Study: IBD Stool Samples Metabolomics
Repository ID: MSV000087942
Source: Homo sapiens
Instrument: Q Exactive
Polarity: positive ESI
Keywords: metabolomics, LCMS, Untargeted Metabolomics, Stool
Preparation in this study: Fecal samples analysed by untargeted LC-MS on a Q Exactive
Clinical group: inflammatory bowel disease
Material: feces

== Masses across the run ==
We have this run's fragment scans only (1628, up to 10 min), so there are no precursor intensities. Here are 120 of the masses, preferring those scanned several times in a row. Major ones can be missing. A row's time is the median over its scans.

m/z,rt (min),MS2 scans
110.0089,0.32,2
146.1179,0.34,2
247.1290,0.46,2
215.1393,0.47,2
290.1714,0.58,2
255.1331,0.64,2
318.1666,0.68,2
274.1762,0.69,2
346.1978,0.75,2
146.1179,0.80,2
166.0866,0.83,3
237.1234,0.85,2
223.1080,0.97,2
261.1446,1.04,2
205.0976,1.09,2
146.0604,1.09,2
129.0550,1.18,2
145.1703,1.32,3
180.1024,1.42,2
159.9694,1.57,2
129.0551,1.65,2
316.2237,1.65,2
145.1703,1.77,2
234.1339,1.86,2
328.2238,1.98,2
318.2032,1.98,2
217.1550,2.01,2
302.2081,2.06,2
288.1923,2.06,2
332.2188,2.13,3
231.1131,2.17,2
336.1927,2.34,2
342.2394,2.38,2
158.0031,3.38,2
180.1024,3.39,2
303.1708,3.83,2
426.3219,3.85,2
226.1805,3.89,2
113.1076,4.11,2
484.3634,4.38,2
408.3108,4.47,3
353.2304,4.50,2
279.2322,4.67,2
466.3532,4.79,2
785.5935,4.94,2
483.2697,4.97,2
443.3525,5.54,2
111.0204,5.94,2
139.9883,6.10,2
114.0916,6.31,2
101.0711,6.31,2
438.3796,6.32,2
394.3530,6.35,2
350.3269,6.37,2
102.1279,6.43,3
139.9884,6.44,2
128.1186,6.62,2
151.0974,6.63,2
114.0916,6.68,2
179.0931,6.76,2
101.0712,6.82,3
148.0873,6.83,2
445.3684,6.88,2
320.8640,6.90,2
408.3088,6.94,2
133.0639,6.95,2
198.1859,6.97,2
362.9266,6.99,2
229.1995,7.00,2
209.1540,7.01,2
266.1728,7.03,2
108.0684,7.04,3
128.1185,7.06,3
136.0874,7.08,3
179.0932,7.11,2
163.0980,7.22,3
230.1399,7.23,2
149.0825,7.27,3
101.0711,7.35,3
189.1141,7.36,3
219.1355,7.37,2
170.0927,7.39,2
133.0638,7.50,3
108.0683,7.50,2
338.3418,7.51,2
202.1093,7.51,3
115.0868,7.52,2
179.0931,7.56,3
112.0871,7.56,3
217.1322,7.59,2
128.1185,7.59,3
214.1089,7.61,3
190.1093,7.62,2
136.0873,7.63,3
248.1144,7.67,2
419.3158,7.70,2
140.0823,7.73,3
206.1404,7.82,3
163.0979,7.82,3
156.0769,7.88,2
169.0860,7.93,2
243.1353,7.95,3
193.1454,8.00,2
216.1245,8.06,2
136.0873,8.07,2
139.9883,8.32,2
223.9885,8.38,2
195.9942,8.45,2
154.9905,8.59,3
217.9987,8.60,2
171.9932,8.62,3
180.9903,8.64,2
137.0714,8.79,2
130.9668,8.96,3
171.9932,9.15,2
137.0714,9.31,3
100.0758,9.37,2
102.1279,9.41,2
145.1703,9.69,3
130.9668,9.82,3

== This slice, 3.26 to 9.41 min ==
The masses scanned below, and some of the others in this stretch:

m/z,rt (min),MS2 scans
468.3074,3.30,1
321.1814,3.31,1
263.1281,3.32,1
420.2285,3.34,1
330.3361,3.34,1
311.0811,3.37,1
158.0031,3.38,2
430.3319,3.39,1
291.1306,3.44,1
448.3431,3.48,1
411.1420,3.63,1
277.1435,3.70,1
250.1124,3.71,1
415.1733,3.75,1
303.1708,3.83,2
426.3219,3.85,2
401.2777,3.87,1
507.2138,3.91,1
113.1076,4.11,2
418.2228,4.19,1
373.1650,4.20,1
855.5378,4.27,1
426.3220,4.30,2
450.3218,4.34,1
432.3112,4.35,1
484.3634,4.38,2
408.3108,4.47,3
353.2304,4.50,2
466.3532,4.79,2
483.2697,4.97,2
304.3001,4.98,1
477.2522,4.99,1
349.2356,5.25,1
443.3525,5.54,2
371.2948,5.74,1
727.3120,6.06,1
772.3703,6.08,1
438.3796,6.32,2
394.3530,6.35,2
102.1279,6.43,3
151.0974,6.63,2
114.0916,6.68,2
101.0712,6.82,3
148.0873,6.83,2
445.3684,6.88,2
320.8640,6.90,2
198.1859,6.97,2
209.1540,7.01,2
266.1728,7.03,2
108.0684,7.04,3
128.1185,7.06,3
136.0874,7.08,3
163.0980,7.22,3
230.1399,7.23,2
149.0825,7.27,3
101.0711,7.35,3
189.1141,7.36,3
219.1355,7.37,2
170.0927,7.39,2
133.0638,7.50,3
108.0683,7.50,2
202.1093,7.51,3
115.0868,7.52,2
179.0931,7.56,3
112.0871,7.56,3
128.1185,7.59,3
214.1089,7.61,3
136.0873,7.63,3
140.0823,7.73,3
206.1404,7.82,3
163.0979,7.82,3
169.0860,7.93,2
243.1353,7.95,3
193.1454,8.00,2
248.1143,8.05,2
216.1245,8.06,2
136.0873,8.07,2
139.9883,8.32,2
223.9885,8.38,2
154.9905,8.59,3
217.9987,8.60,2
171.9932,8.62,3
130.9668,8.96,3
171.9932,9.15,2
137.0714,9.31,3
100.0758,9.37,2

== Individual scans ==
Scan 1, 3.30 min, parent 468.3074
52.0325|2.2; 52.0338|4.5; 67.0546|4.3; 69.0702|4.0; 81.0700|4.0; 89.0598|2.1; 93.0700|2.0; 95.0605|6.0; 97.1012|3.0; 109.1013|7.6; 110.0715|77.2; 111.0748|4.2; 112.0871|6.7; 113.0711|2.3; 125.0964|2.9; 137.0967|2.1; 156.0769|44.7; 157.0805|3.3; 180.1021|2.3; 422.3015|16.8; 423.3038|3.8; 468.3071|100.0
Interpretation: Likely formula C24H41N3O6 ([M+H]+, ion C24H42N3O6+).
Annotated peaks: 67.0546 = C5H7+; 69.0702 = C5H9+; 81.0700 = C6H9+; 95.0605 = C5H7N2+; 109.1013 = C8H13+; 110.0715 = C5H8N3+; 112.0871 = C5H10N3+; 156.0769 = C6H10N3O2+; 422.3015 = C23H40N3O4+ loss of CH2O2; 468.3071 = C24H42N3O6+ precursor

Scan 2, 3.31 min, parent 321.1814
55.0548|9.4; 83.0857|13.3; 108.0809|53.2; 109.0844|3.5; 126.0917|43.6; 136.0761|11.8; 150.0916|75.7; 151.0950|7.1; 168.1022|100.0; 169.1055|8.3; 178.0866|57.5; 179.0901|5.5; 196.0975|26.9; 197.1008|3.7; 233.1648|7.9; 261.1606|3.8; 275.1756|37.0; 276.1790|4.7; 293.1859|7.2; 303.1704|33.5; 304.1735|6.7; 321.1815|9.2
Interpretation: Likely formula C17H24N2O4 ([M+H]+, ion C17H25N2O4+).
Annotated peaks: 55.0548 = C4H7+; 83.0857 = C6H11+; 108.0809 = C7H10N+; 126.0917 = C7H12NO+; 136.0761 = C8H10NO+; 150.0916 = C9H12NO+; 168.1022 = C9H14NO2+; 178.0866 = C10H12NO2+; 196.0975 = C10H14NO3+; 233.1648 = C14H21N2O+ loss of C3H4O3; 275.1756 = C16H23N2O2+ loss of CH2O2; 293.1859 = C16H25N2O3+ loss of CO; 303.1704 = C17H23N2O3+ loss of H2O; 321.1815 = C17H25N2O4+ precursor

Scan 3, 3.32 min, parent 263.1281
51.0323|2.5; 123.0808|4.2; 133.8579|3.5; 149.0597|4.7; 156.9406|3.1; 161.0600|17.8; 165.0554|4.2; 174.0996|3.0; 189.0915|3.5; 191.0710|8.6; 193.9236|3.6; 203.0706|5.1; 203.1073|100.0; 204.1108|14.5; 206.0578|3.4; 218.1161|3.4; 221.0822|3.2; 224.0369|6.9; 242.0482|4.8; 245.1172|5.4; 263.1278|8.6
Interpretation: Ion formula C15H19O4+; adduct and structure open.
Annotated peaks: 123.0808 = C8H11O+; 149.0597 = C9H9O2+; 161.0600 = C10H9O2+; 165.0554 = C9H9O3+ loss of C6H10O; 191.0710 = C11H11O3+ loss of C4H8O; 203.0706 = C12H11O3+ loss of C3H8O; 203.1073 = C13H15O2+ loss of C2H4O2; 245.1172 = C15H17O3+ loss of H2O; 263.1278 = C15H19O4+ precursor

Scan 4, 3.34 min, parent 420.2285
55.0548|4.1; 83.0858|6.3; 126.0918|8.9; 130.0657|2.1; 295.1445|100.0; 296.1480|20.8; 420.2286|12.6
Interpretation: Likely formula C25H29N3O3 ([M+H]+, ion C25H30N3O3+).
Annotated peaks: 55.0548 = C4H7+; 83.0858 = C6H11+; 126.0918 = C7H12NO+; 295.1445 = C18H19N2O2+; 420.2286 = C25H30N3O3+ precursor

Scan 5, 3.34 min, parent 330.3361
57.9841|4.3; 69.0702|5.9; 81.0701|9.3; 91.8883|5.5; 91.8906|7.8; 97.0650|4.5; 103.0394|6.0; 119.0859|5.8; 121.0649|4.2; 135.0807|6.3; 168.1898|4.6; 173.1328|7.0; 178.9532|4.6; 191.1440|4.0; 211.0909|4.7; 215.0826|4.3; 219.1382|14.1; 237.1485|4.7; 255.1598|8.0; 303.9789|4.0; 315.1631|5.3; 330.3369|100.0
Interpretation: Fragments with one fitting formula: 121.0649 C8H9O+, 119.0859 C9H11+, 103.0394 C4H7O3+, 97.0650 C6H9O+, 81.0701 C6H9+, 69.0702 C5H9+.

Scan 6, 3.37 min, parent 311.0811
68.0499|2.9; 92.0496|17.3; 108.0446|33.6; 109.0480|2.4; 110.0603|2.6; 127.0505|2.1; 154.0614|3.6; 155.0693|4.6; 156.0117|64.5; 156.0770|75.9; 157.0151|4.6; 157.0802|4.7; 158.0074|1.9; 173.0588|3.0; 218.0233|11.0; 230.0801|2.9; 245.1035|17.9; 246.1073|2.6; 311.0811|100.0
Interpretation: C12H14N4O4S, seen as [M+H]+. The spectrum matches Sulfadimethoxine, COc1cc(NS(=O)(=O)c2ccc(N)cc2)nc(OC)n1 (MSI level 2). Ambiguous: Sulfadoxine (COc1ncnc(NS(=O)(=O)c2ccc(N)cc2)c1OC) fits too.
Annotated peaks: 92.0496 = C6H6N+; 108.0446 = C6H6NO+; 110.0603 = C6H8NO+; 127.0505 = C5H7N2O2+; 154.0614 = C6H8N3O2+; 156.0117 = C6H6NO2S+; 156.0770 = C6H10N3O2+; 218.0233 = C6H8N3O4S+ loss of C6H7N; 245.1035 = C12H13N4O2+ loss of H2O2S; 311.0811 = C12H15N4O4S+ precursor

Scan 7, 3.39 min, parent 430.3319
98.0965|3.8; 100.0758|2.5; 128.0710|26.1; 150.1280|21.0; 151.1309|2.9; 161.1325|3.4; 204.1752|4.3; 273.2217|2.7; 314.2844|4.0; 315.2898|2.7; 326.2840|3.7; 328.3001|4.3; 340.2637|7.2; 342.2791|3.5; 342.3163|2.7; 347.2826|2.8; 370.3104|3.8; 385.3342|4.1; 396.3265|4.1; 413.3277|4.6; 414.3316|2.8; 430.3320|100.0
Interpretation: Likely formula C27H43NO3 ([M+H]+, ion C27H44NO3+).
Annotated peaks: 98.0965 = C6H12N+; 100.0758 = C5H10NO+; 128.0710 = C6H10NO2+; 150.1280 = C10H16N+; 161.1325 = C12H17+; 204.1752 = C14H22N+; 273.2217 = C19H29O+; 314.2844 = C22H36N+; 315.2898 = C19H39O3+; 326.2840 = C23H36N+; 328.3001 = C23H38N+; 340.2637 = C23H34NO+ loss of C4H10O2; 342.2791 = C23H36NO+ loss of C4H8O2; 342.3163 = C24H40N+ loss of C3H4O3; 347.2826 = C22H37NO2+•; 370.3104 = C25H40NO+ loss of C2H4O2; 385.3342 = C26H43NO+•; 430.3320 = C27H44NO3+ precursor
Chance of each structure for C27H43NO3 [M+H]+: CC1CCC2C(C)C3C(CC4C5CC6OC67CC(O)CCC7(C)C5CCC43C)[N+]2([O-])C1 9%; CC1=C2CC3C(CCC4CC(O)CCC43C)C2CCC2(C1)CC1C(CC(C)CN1O)O2 4%; Peiminine, CC1CCC2N(C1)CC1C3CC4C(CC(=O)C5CC(O)CCC54C)C3CCC1C2(C)O 4%; not listed 83%

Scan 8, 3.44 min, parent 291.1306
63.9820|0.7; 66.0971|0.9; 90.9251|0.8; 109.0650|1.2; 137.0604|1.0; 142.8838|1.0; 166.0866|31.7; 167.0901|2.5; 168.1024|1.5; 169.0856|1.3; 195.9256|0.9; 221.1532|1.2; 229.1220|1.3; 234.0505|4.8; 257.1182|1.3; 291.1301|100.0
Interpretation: Formula candidates: C10H19N4O6+, score 0.11. Fragments with one fitting formula: 166.0866 C9H12NO2+.

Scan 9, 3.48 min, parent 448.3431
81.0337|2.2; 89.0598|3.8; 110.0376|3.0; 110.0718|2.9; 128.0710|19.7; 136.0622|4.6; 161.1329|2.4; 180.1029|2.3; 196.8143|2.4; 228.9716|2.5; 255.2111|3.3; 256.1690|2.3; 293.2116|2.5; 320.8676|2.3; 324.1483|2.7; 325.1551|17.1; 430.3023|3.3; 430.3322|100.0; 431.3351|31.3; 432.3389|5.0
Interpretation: Ion formula C27H46NO4+; adduct and structure open.
Annotated peaks: 128.0710 = C6H10NO2+; 430.3322 = C27H44NO3+ loss of H2O

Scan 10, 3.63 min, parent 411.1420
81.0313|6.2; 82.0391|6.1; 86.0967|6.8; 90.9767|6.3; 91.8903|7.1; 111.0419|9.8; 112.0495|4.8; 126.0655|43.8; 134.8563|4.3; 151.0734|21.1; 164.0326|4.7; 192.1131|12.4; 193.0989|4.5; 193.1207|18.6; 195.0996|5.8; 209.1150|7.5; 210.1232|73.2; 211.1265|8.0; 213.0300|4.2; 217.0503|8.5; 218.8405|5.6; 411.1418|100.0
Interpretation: Best ion formula, uncertain: C21H24NaO7+.
Annotated peaks: 81.0313 = C3H6NaO+; 111.0419 = C4H8NaO2+; 151.0734 = C7H12NaO2+; 193.1207 = C10H18NaO2+; 195.0996 = C9H16NaO3+; 209.1150 = C10H18NaO3+; 217.0503 = C12H9O4+; 411.1418 = C21H24NaO7+ precursor

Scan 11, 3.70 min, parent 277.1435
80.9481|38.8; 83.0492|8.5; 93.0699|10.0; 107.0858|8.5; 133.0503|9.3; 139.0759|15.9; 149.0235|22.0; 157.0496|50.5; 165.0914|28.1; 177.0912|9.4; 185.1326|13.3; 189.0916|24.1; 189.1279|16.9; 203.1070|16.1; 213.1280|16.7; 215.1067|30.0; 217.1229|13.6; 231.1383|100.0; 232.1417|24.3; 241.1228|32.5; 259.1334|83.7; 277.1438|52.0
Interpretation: Likely formula C16H20O4 ([M+H]+, ion C16H21O4+).
Annotated peaks: 83.0492 = C5H7O+; 93.0699 = C7H9+; 107.0858 = C8H11+; 133.0503 = C5H9O4+; 139.0759 = C8H11O2+; 149.0235 = C8H5O3+; 157.0496 = C7H9O4+; 165.0914 = C10H13O2+; 177.0912 = C11H13O2+; 185.1326 = C14H17+ loss of C2H4O4; 189.0916 = C12H13O2+ loss of C4H8O2; 189.1279 = C13H17O+ loss of C3H4O3; 203.1070 = C13H15O2+ loss of C3H6O2; 213.1280 = C15H17O+ loss of CH2O2 + H2O; 215.1067 = C14H15O2+ loss of C2H6O2; 217.1229 = C14H17O2+ loss of C2H4O2; 231.1383 = C15H19O2+ loss of CH2O2; 241.1228 = C16H17O2+ loss of 2 H2O; 259.1334 = C16H19O3+ loss of H2O; 277.1438 = C16H21O4+ precursor
Chance of each structure for C16H20O4 [M+H]+: CC1=C(C)C(=O)C(CCC2(C)CCC(=O)O2)=C(C)C1=O 8%; CC(=CCC1=C(C)C(=O)C(C)=C(C)C1=O)CCC(=O)O 8%; not listed 84%

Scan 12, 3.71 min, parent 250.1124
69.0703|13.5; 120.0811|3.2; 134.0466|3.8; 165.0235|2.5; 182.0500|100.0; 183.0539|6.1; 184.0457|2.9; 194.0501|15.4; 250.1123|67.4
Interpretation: Ion formula C11H16N5S+; adduct and structure open.
Annotated peaks: 69.0703 = C5H9+; 182.0500 = C6H8N5S+ loss of C5H8; 194.0501 = C7H8N5S+ loss of C4H8; 250.1123 = C11H16N5S+ precursor

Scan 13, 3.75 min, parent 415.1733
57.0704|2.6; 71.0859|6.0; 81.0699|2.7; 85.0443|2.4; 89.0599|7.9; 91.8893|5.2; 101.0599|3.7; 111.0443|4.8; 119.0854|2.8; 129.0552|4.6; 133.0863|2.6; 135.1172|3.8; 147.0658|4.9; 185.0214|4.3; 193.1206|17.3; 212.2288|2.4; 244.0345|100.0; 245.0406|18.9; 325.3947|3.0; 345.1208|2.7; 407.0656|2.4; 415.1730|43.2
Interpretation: Likely formula C21H28O7 ([M+Na]+, ion C21H28NaO7+).
Annotated peaks: 71.0859 = C5H11+; 89.0599 = C4H9O2+; 111.0443 = C6H7O2+; 129.0552 = C6H9O3+; 147.0658 = C6H11O4+; 185.0214 = C9H6NaO3+; 193.1206 = C10H18NaO2+; 244.0345 = C11H9NaO5+•; 415.1730 = C21H28NaO7+ precursor
Chance of each structure for C21H28O7 [M+Na]+: CC(=CCOc1c(CCC(=O)O)c(O)cc2occc12)CCC(O)C(C)(C)O 14%; COc1cc2ccc(=O)oc2c(OC)c1OCC=C(C)CCC(O)C(C)(C)O (in silico) 12%; Altissimacoumarin C, COc1cc2ccc(=O)oc2c(OC)c1OCC(O)C(C)(O)CCC=C(C)C 5%; not listed 69%

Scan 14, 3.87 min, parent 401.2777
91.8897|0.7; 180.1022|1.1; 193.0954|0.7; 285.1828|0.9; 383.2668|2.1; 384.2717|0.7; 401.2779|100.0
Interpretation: Ion formula C22H38N2NaO3+; adduct and structure open. This ion alone may not settle the call.
Annotated peaks: 180.1022 = C10H14NO2+; 193.0954 = C8H14N2NaO2+; 285.1828 = C17H26NaO2+; 383.2668 = C22H36N2NaO2+ loss of H2O; 401.2779 = C22H38N2NaO3+ precursor

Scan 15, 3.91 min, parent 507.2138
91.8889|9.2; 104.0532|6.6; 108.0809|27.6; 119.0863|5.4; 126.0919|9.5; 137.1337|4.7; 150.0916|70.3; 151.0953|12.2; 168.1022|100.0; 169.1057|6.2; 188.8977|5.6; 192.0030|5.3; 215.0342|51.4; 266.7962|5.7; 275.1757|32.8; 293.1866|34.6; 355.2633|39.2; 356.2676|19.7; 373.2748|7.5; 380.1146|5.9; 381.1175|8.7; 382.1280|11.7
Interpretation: Fragments with one fitting formula: 168.1022 C9H14NO2+, 150.0916 C9H12NO+, 126.0919 C7H12NO+, 119.0863 C9H11+, 108.0809 C7H10N+.

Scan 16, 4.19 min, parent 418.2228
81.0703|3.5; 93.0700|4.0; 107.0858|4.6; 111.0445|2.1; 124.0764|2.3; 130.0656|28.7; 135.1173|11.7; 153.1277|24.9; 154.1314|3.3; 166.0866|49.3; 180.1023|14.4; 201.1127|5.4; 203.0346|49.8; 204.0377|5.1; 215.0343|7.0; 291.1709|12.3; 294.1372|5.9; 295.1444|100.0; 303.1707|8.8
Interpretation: Best ion formula, uncertain: C23H32NO6+.
Annotated peaks: 93.0700 = C7H9+; 107.0858 = C8H11+; 135.1173 = C10H15+; 153.1277 = C10H17O+; 166.0866 = C9H12NO2+; 180.1023 = C10H14NO2+; 201.1127 = C10H17O4+; 203.0346 = C11H7O4+; 215.0343 = C12H7O4+

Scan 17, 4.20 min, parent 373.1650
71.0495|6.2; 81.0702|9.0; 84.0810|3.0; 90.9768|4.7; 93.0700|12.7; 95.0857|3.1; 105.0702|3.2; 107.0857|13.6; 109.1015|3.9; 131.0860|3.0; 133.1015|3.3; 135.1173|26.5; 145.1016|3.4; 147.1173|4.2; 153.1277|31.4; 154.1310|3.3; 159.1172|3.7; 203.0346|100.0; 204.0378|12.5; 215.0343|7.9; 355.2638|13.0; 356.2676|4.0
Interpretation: Likely formula C21H24O6 ([M+H]+, ion C21H25O6+).
Annotated peaks: 71.0495 = C4H7O+; 81.0702 = C6H9+; 93.0700 = C7H9+; 107.0857 = C8H11+; 135.1173 = C10H15+; 147.1173 = C11H15+; 153.1277 = C10H17O+; 203.0346 = C11H7O4+; 215.0343 = C12H7O4+
Chance of each structure for C21H24O6 [M+H]+: 6',7'-Dihydroxybergamottin, CC(=CCOc1c2ccoc2cc2oc(=O)ccc12)CCC(O)C(C)(C)O 47%; CC(=CCOc1c2occc2cc2ccc(=O)oc12)CCC(O)C(C)(C)O 15%; CC(=CCOc1cc(=O)oc2cc3occc3cc12)CCC(O)C(C)(C)O 6%; not listed 32%

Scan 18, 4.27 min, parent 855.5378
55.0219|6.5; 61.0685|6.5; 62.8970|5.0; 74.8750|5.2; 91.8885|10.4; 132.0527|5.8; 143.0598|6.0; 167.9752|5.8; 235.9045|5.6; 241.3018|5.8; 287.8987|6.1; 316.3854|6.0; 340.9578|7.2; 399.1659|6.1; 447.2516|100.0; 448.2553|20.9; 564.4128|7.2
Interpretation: Best ion formula, uncertain: C48H80KO10+. This ion alone may not settle the call.
Annotated peaks: 399.1659 = C19H27O9+; 447.2516 = C24H40KO5+

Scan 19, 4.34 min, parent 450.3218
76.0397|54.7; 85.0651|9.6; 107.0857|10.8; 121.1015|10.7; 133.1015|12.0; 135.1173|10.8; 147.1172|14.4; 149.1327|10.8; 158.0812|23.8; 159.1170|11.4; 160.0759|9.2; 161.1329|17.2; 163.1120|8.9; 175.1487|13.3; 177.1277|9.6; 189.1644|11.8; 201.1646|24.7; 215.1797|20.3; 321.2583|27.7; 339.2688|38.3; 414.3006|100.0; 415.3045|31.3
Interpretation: [M+H]+ of Glycoursodeoxycholic acid (C26H43NO5); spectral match. CC(CCC(=O)NCC(=O)O)C1CCC2C3C(O)CC4CC(O)CCC4(C)C3CCC12C.
Annotated peaks: 76.0397 = C2H6NO2+; 85.0651 = C5H9O+; 107.0857 = C8H11+; 121.1015 = C9H13+; 133.1015 = C10H13+; 135.1173 = C10H15+; 147.1172 = C11H15+; 149.1327 = C11H17+; 158.0812 = C7H12NO3+ from *C(C)CCC(=O)NCC(=O)O; 159.1170 = C12H15+; 161.1329 = C12H17+; 163.1120 = C11H15O+; 175.1487 = C13H19+; 177.1277 = C12H17O+; 189.1644 = C14H21+; 201.1646 = C15H21+; 215.1797 = C16H23+; 321.2583 = C24H33+; 339.2688 = C24H35O+; 414.3006 = C26H40NO3+ loss of 2 H2O

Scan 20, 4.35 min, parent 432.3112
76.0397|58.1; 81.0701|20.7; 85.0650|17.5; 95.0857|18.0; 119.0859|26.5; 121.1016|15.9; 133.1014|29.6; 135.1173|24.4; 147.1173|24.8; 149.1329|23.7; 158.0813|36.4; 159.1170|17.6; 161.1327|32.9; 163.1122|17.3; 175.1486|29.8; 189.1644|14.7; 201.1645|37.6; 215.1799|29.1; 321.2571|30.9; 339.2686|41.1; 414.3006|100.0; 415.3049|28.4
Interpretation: Appears at about the same time as scan 19, and the two masses fit one molecule, C26H43NO5, as [M+H]+ there and [M+H-H2O]+ here. The ion is then C26H42NO4+.
Annotated peaks: 76.0397 = C2H6NO2+; 81.0701 = C6H9+; 85.0650 = C5H9O+; 95.0857 = C7H11+; 119.0859 = C9H11+; 121.1016 = C9H13+; 133.1014 = C10H13+; 135.1173 = C10H15+; 147.1173 = C11H15+; 149.1329 = C11H17+; 158.0813 = C7H12NO3+; 159.1170 = C12H15+; 161.1327 = C12H17+; 163.1122 = C11H15O+; 175.1486 = C13H19+; 189.1644 = C14H21+; 201.1645 = C15H21+; 215.1799 = C16H23+; 339.2686 = C24H35O+ loss of C2H7NO3; 414.3006 = C26H40NO3+ loss of H2O

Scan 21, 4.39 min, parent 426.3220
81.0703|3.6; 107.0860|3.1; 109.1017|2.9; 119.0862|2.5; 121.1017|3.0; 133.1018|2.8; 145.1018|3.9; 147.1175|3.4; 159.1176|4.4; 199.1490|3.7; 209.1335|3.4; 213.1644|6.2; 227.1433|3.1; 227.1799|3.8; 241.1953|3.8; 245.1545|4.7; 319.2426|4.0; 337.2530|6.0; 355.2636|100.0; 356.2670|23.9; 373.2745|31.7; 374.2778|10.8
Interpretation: Level 2: cholic acid | C24H40O5 | [M+NH4]+ | C1CC2(C)C(CC1O)CC(O)C1C2CC(O)C2(C)C(C(C)CCC(=O)O)CCC12.
Annotated peaks: 81.0703 = C6H9+; 107.0860 = C8H11+; 119.0862 = C9H11+; 121.1017 = C9H13+; 133.1018 = C10H13+; 145.1018 = C11H13+; 147.1175 = C11H15+; 159.1176 = C12H15+; 199.1490 = C15H19+; 209.1335 = C16H17+; 213.1644 = C16H21+; 227.1433 = C16H19O+; 227.1799 = C17H23+; 337.2530 = C24H33O+; 355.2636 = C24H35O2+; 373.2745 = C24H37O3+ loss of 2 H2O + NH3

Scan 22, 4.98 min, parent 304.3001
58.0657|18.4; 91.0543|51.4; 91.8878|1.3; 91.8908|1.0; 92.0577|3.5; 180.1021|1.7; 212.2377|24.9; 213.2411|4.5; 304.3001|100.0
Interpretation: Ion formula C21H38N+; adduct and structure open. Likely class: Benzene and substituted derivatives.
Annotated peaks: 58.0657 = C3H8N+; 91.0543 = C7H7+; 212.2377 = C14H30N+ loss of C7H8; 304.3001 = C21H38N+ precursor

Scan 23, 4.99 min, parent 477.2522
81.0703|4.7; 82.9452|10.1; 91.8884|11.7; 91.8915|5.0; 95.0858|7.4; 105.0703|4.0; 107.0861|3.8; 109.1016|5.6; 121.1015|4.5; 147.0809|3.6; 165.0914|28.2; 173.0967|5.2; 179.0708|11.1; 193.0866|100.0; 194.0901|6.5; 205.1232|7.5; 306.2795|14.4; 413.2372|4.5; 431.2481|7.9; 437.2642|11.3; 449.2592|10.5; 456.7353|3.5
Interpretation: Formula candidates: C25H38N2O5P+, score 0.51. Top candidate: [M+H]+ of C25H37N2O5P. Assuming C25H38N2O5P+: fragments: 431.2481 C24H36N2O3P+, 205.1232 C13H17O2+, 173.0967 C12H13O+, 165.0914 C10H13O2+, 121.1015 C9H13+, 109.1016 C8H13+, 105.0703 C8H9+, 95.0858 C7H11+, 81.0703 C6H9+.

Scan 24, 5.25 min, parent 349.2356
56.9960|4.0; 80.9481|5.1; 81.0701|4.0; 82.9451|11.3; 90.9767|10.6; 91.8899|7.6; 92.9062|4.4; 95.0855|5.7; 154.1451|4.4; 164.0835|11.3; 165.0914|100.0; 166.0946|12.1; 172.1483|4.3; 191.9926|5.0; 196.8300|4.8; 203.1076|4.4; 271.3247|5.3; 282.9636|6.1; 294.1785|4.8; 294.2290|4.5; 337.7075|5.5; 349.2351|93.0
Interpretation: Likely formula C19H34O4 ([M+Na]+, ion C19H34NaO4+). This ion alone may not settle the call.
Annotated peaks: 95.0855 = C7H11+; 164.0835 = C10H12O2+•; 165.0914 = C10H13O2+; 349.2351 = C19H34NaO4+ precursor

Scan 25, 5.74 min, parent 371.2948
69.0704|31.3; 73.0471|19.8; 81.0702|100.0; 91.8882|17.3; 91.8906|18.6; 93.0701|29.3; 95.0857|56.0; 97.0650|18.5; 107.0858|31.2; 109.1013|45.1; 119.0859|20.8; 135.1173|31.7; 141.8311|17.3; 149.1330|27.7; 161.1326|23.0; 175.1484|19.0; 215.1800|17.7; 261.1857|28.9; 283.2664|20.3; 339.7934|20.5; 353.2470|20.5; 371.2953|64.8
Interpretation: Ion formula C25H39O2+; adduct and structure open.
Annotated peaks: 69.0704 = C5H9+; 81.0702 = C6H9+; 93.0701 = C7H9+; 95.0857 = C7H11+; 97.0650 = C6H9O+; 107.0858 = C8H11+; 109.1013 = C8H13+; 119.0859 = C9H11+; 135.1173 = C10H15+; 149.1330 = C11H17+; 161.1326 = C12H17+; 175.1484 = C13H19+; 215.1800 = C16H23+; 261.1857 = C17H25O2+; 371.2953 = C25H39O2+ precursor

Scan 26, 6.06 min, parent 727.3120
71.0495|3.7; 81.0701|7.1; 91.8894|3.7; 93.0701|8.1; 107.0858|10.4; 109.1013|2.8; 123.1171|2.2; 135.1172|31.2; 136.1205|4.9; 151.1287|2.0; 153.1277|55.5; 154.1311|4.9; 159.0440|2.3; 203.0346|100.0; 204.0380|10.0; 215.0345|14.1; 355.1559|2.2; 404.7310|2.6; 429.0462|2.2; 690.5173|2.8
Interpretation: Ion formula C42H47O11+; adduct and structure open.
Annotated peaks: 81.0701 = C6H9+; 93.0701 = C7H9+; 107.0858 = C8H11+; 135.1172 = C10H15+; 153.1277 = C10H17O+; 203.0346 = C11H7O4+; 215.0345 = C12H7O4+

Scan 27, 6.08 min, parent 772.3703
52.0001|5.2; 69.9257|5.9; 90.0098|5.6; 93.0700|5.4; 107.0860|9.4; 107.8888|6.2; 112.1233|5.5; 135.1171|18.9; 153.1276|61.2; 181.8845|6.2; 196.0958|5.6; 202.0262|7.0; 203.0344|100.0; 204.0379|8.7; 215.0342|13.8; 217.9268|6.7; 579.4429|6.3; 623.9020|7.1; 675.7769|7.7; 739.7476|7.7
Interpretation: Fragments with one fitting formula: 153.1276 C10H17O+, 135.1171 C10H15+, 107.0860 C8H11+, 93.0700 C7H9+.

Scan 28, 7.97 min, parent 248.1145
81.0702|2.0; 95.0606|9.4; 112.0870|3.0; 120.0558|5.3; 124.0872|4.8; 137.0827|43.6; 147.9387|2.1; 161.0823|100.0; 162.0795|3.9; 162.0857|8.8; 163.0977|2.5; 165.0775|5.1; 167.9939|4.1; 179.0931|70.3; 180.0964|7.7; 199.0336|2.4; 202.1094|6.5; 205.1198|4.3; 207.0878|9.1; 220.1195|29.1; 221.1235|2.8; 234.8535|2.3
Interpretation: Best ion formula, uncertain: C11H14N5O2+.
Annotated peaks: 95.0606 = C5H7N2+; 120.0558 = C6H6N3+; 124.0872 = C6H10N3+; 137.0827 = C6H9N4+; 161.0823 = C8H9N4+ loss of C3H5NO2; 165.0775 = C7H9N4O+ loss of C4H5NO; 179.0931 = C8H11N4O+ loss of C3H3NO; 202.1094 = C10H12N5+ loss of CH2O2; 207.0878 = C9H11N4O2+ loss of C2H3N; 220.1195 = C10H14N5O+ loss of CO

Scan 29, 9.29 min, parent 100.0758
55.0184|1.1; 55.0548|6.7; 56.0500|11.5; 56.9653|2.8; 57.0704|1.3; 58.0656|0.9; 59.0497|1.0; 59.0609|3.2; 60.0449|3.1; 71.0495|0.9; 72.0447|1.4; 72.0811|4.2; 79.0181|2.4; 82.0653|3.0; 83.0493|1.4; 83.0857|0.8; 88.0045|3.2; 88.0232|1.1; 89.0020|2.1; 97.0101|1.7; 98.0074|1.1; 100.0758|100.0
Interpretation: Ion formula C5H10NO+; adduct and structure open.
Annotated peaks: 55.0184 = C3H3O+ loss of C2H7N; 55.0548 = C4H7+ loss of CH3NO; 56.0500 = C3H6N+ loss of C2H4O; 57.0704 = C4H9+ loss of HNCO; 58.0656 = C3H8N+ loss of C2H2O; 59.0497 = C3H7O+ loss of C2H3N; 60.0449 = C2H6NO+ loss of C3H4; 71.0495 = C4H7O+ loss of CH3N; 72.0447 = C3H6NO+ loss of C2H4; 72.0811 = C4H10N+ loss of CO; 82.0653 = C5H8N+ loss of H2O; 83.0493 = C5H7O+ loss of NH3; 100.0758 = C5H10NO+ precursor

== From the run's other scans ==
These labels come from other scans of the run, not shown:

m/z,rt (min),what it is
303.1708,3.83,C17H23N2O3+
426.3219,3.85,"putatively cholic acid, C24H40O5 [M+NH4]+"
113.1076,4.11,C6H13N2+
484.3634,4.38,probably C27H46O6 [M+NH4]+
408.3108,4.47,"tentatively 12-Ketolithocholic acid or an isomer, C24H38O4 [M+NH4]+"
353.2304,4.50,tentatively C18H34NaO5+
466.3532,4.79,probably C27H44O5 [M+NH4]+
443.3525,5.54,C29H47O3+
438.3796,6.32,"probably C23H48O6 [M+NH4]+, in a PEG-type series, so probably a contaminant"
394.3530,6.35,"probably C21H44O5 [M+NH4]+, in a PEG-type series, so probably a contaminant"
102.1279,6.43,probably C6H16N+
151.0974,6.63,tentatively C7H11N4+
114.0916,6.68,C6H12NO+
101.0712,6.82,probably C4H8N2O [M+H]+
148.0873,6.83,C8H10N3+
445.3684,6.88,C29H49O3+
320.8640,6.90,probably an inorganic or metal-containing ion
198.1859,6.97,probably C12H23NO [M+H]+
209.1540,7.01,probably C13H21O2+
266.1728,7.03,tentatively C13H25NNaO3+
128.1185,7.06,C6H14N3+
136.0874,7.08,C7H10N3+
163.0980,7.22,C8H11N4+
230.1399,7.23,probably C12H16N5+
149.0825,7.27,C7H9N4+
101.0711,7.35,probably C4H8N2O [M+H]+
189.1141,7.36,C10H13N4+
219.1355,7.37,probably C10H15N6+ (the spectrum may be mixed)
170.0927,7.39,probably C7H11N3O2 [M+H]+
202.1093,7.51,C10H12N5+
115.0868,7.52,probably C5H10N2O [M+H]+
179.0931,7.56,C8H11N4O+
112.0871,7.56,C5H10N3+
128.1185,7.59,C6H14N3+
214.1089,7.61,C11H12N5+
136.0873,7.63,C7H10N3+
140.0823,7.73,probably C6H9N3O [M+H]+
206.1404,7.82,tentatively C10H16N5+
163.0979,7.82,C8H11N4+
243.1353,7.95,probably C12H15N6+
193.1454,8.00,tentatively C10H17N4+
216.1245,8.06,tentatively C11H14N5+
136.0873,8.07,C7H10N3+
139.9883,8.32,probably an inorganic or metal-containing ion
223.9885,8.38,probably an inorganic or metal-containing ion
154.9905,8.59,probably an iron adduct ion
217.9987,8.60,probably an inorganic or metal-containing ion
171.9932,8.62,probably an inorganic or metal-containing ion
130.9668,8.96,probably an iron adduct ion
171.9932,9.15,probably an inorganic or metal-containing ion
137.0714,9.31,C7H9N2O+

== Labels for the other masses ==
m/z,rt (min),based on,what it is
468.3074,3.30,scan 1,probably C24H41N3O6 [M+H]+
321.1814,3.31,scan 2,probably C17H24N2O4 [M+H]+
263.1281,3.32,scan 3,C15H19O4+
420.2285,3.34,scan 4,probably C25H29N3O3 [M+H]+
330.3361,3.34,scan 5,no label
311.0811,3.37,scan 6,"putatively Sulfadimethoxine or an isomer, C12H14N4O4S [M+H]+, often an added standard"
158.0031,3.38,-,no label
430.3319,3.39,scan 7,probably C27H43NO3 [M+H]+
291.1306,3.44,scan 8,no label
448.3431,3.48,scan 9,C27H46NO4+
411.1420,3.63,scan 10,tentatively C21H24NaO7+
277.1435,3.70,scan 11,probably C16H20O4 [M+H]+
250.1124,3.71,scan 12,C11H16N5S+
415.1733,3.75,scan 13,probably C21H28O7 [M+Na]+
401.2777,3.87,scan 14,probably C22H38N2NaO3+
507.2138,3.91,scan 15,no label
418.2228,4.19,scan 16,tentatively C23H32NO6+
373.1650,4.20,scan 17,probably C21H24O6 [M+H]+
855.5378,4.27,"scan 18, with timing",probably [2M+K]+ of the molecule that gives 426.3220 (putatively cholic acid)
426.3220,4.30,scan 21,"putatively cholic acid, C24H40O5 [M+NH4]+"
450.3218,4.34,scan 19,"putatively Glycoursodeoxycholic acid, C26H43NO5 [M+H]+"
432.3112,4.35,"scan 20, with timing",probably [M+H-H2O]+ of the molecule that gives 450.3218 (putatively Glycoursodeoxycholic acid)
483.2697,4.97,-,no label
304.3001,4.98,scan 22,C21H38N+
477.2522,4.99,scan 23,no label
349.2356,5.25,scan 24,probably C19H34O4 [M+Na]+
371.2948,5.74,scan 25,C25H39O2+
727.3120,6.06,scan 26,C42H47O11+
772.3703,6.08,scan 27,no label
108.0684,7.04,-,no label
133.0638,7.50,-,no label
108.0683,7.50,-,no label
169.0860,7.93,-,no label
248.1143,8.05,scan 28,tentatively C11H14N5O2+
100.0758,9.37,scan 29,C5H10NO+

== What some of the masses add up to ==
- At 4.30 min, 2 masses probably come from one molecule, putatively cholic acid (C24H40O5): 426.3220 [M+NH4]+ and 855.5378 [2M+K]+.
- At 4.34 min, 2 masses probably come from one molecule, putatively Glycoursodeoxycholic acid (C26H43NO5): 450.3218 [M+H]+ and 432.3112 [M+H-H2O]+.